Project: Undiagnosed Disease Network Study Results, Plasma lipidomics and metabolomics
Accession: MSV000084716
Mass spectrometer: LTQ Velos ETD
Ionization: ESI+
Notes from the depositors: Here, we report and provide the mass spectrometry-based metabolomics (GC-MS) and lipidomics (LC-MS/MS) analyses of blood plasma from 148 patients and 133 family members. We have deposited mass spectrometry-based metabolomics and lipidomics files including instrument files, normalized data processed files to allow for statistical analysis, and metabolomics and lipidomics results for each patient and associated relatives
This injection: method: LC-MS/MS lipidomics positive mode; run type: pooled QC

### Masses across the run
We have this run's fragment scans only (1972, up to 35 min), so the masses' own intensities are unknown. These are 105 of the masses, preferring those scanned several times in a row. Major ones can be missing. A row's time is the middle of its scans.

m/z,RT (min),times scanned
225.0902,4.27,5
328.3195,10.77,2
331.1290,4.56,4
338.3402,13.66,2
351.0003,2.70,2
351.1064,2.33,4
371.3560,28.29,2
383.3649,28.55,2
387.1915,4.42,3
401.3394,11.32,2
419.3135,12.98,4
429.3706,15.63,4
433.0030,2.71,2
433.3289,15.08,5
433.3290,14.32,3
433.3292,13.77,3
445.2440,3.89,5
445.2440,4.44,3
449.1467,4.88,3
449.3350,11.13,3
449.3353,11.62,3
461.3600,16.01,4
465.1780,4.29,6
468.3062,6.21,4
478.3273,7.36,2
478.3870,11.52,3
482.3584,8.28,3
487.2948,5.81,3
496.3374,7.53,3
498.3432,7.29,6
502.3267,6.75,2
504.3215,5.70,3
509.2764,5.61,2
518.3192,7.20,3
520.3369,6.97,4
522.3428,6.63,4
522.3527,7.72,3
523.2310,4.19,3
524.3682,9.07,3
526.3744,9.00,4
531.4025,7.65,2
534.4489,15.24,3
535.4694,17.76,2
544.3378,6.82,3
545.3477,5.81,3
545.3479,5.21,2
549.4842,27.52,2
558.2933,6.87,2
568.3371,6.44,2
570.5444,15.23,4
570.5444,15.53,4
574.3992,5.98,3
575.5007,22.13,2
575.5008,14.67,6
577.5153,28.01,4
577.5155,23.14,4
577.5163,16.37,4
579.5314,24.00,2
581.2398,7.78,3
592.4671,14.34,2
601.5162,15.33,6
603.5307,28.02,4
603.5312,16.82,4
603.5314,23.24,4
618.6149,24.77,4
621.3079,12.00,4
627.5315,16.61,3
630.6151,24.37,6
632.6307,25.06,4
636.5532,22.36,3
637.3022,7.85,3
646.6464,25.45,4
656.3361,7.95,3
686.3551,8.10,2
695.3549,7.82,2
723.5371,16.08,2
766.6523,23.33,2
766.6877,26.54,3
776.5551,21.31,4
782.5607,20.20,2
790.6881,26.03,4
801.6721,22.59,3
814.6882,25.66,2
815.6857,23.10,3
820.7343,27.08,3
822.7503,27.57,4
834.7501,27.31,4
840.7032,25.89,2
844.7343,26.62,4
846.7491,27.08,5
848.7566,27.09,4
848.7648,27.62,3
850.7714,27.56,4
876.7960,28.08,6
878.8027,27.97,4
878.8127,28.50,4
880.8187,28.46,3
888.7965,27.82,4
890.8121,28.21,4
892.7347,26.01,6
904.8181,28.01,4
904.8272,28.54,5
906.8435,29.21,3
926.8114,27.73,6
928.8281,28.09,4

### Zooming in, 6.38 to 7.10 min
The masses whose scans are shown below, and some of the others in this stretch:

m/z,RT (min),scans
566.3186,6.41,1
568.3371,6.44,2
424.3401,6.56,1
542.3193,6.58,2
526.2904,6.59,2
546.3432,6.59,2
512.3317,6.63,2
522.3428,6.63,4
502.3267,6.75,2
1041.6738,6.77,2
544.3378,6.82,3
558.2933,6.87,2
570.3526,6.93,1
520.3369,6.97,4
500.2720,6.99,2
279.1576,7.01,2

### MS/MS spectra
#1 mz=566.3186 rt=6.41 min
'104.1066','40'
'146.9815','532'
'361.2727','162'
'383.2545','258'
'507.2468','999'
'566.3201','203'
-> Likely the lipid LPC 20:4 (C28H50NO7P, [M+Na]+). (p = 0.85).
Peak assignments: 566.3201 C28H50NNaO7P+ precursor; 507.2468 C25H41NaO7P+ (C3H9N lost); 361.2727 C23H37O3+; 146.9815 C2H5NaO4P+

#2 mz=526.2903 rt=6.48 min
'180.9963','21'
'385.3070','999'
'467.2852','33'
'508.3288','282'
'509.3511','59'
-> The ion is C27H45NO7P+. This scan alone may not settle the call.

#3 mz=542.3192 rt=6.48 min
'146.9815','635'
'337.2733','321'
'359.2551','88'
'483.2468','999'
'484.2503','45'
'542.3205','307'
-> C26H50NNaO7P+; most likely C26H50NO7P as [M+Na]+. No structure assigned. (p = 0.98).
Peak assignments: 542.3205 C26H50NNaO7P+ precursor; 483.2468 C23H41NaO7P+ (C3H9N lost); 359.2551 C21H36NaO3+; 337.2733 C21H37O3+; 146.9815 C2H5NaO4P+

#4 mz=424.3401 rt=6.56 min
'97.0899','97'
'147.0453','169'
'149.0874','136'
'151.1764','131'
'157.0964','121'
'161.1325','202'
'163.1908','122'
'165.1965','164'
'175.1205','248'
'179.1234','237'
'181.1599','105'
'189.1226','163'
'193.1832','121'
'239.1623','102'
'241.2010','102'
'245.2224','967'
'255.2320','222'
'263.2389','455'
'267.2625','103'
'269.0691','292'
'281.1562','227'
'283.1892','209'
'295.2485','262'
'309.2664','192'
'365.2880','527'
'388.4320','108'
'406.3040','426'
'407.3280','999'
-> Best ion formula, uncertain: C25H46NO4+.

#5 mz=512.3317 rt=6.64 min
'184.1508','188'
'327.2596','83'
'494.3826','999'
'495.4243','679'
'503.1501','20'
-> The ion is C24H51NO8P+. This scan alone may not settle the call. Some main peaks are unassigned, so the spectrum may be mixed.

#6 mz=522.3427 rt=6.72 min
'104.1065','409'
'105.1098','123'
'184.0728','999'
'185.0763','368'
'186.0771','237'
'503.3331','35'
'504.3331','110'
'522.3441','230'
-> Mass differences fit H2O to 504.3331. Fragments with one fitting formula: 104.1065 C5H14NO+. Commonly read as 104.1065 (choline), though other structures fit.

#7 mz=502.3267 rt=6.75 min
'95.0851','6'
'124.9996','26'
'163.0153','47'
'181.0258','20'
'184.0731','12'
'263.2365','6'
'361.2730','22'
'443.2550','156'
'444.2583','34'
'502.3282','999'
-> Best ion formula, uncertain: C26H49NO6P+. (p = 0.88).
Peak assignments: 502.3282 C26H49NO6P+ precursor; 443.2550 C23H40O6P+ (C3H9N lost); 361.2730 C23H37O3+; 184.0731 C5H15NO4P+; 181.0258 C5H10O5P+; 163.0153 C5H8O4P+; 124.9996 C2H6O4P+

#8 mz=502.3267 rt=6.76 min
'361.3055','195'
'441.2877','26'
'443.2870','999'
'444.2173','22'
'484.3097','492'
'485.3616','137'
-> Best ion formula, uncertain: C26H49NO6P+. This scan alone may not settle the call.

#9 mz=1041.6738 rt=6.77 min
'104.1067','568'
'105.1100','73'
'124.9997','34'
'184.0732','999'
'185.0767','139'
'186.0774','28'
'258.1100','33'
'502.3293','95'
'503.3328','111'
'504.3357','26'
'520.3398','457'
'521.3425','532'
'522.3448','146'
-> Best ion formula, uncertain: C52H101N2O14P2+. The selected precursor is its M+2 isotope peak. (p = 0.77)

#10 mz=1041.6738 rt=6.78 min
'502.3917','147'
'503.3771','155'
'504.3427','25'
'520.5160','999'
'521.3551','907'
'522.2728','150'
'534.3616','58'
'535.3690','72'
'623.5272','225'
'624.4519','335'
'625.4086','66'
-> Best ion formula, uncertain: C52H101N2O14P2+. The selected precursor is its M+2 isotope peak.

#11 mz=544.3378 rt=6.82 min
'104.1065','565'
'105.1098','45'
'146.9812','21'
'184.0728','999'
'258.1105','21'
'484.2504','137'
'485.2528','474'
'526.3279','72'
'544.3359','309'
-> Likely the lipid LPC 20:4 (C28H50NO7P, [M+H]+). (p = 0.75).
Peak assignments: 544.3359 C28H51NO7P+ precursor; 526.3279 C28H49NO6P+ (H2O lost); 184.0728 C5H15NO4P+; 104.1065 C5H14NO+

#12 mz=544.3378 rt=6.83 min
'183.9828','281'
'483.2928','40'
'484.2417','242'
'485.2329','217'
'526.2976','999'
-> The ion is C28H51NO7P+. This scan alone may not settle the call. Some main peaks are unassigned, so the spectrum may be mixed.

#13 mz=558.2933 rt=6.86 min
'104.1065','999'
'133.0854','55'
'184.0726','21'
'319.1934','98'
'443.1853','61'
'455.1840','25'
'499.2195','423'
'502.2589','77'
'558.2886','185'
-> Likely the lipid LPC 18:2 (C26H50NO7P, [M+K]+). This ion alone may not settle the call. (p = 0.75).
Peak assignments: 558.2886 C26H50KNO7P+ precursor; 499.2195 C23H41KO7P+ (C3H9N lost); 104.1065 C5H14NO+

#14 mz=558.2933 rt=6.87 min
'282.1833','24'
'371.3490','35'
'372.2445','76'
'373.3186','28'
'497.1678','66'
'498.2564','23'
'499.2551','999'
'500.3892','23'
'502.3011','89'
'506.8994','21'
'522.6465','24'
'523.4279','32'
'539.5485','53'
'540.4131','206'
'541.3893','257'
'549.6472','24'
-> Best ion formula, uncertain: C26H50KNO7P+. This ion alone may not settle the call.

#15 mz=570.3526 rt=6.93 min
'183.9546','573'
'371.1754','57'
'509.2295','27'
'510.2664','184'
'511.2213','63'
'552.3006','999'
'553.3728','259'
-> Best ion formula, uncertain: C30H53NO7P+. This scan alone may not settle the call. Some main peaks are unassigned, so the spectrum may be mixed.

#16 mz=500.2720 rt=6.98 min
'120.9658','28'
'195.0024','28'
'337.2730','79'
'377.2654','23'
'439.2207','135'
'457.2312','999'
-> Tentatively the lipid LPE 18:2 (C23H44NO7P, [M+Na]+). (p = 0.53).
Peak assignments: 457.2312 C21H39NaO7P+ (C2H5N lost); 439.2207 C21H37NaO6P+ (C2H7NO lost); 337.2730 C21H37O3+

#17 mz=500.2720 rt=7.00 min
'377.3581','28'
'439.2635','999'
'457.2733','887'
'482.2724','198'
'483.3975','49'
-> The ion is C23H44NNaO7P+. This scan alone may not settle the call.

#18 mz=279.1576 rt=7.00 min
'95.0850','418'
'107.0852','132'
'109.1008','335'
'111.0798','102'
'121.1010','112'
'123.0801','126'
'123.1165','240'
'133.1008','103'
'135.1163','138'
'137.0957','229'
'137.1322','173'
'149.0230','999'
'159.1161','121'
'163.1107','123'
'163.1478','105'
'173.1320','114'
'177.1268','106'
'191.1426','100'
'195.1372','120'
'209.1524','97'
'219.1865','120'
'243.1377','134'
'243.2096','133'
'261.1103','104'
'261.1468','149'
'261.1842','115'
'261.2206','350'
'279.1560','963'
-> C16H23O4+; most likely C16H22O4 as [M+H]+. No structure assigned. (p = 0.93). Likely class: Benzene and substituted derivatives.
Peak assignments: 279.1560 C16H23O4+ precursor; 261.1468 C16H21O3+ (H2O lost); 243.1377 C16H19O2+ (2 H2O lost); 209.1524 C13H21O2+ (C3H2O2 lost); 195.1372 C12H19O2+ (C4H4O2 lost); 191.1426 C13H19O+ (C3H4O3 lost); 177.1268 C12H17O+; 173.1320 C13H17+; 163.1478 C12H19+; 163.1107 C11H15O+; 159.1161 C12H15+; 149.0230 C8H5O3+; 137.1322 C10H17+; 137.0957 C9H13O+; 135.1163 C10H15+; 133.1008 C10H13+; 123.1165 C9H15+; 123.0801 C8H11O+; 121.1010 C9H13+; 111.0798 C7H11O+; 109.1008 C8H13+; 107.0852 C8H11+; 95.0850 C7H11+
Possible structures for C16H22O4 [M+H]+ (probability): Dibutyl phthalate, CCCCOC(=O)c1ccccc1C(=O)OCCCC: 20%; Diisobutyl phthalate, CC(C)COC(=O)c1ccccc1C(=O)OCC(C)C: 11%; MEHP, CCCCC(CC)COC(=O)c1ccccc1C(=O)O: 6%; Octyl hydrogen phthalate, CCCCCCCCOC(=O)c1ccccc1C(=O)O: 4%; something else: 59%

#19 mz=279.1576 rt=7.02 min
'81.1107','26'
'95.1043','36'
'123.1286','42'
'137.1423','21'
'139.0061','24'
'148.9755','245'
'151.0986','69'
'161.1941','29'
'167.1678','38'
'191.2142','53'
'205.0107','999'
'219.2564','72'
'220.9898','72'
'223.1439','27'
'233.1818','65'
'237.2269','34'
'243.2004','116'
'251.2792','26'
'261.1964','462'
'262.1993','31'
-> The ion is C16H23O4+. This scan alone may not settle the call. Some main peaks are unassigned, so the spectrum may be mixed.

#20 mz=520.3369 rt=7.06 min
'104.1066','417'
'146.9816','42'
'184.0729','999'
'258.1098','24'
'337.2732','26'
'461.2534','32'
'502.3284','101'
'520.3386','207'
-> C26H51NO7P+; most likely C26H50NO7P as [M+H]+. No structure assigned. (p = 0.97). Likely class: Glycerophospholipids.
Peak assignments: 520.3386 C26H51NO7P+ precursor; 502.3284 C26H49NO6P+ (H2O lost); 184.0729 C5H15NO4P+; 104.1066 C5H14NO+

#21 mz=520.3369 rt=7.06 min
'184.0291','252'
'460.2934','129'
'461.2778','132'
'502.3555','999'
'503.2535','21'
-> The ion is C26H51NO7P+. This scan alone may not settle the call. Some main peaks are unassigned, so the spectrum may be mixed.

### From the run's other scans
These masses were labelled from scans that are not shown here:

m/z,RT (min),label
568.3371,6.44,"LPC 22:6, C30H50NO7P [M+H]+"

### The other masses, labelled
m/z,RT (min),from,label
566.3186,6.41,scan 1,"likely LPC 20:4, C28H50NO7P [M+Na]+"
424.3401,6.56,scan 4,tentatively C25H46NO4+
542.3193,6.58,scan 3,probably C26H50NO7P [M+Na]+
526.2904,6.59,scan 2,probably C27H45NO7P+
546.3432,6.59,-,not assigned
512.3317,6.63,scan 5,probably C24H51NO8P+ (the spectrum may be mixed)
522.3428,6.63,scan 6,not assigned
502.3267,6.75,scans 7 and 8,tentatively C26H49NO6P+
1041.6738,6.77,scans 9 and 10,perhaps an isotope peak of C52H101N2O14P2+
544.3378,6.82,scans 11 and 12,"likely LPC 20:4, C28H50NO7P [M+H]+"
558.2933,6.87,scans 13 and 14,"likely LPC 18:2, C26H50NO7P [M+K]+"
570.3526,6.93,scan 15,tentatively C30H53NO7P+ (the spectrum may be mixed)
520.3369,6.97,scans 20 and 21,probably C26H50NO7P [M+H]+
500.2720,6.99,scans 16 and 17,"tentatively LPE 18:2, C23H44NO7P [M+Na]+"
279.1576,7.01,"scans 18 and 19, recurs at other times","probably C16H22O4 [M+H]+ (perhaps background, or a peak's tail)"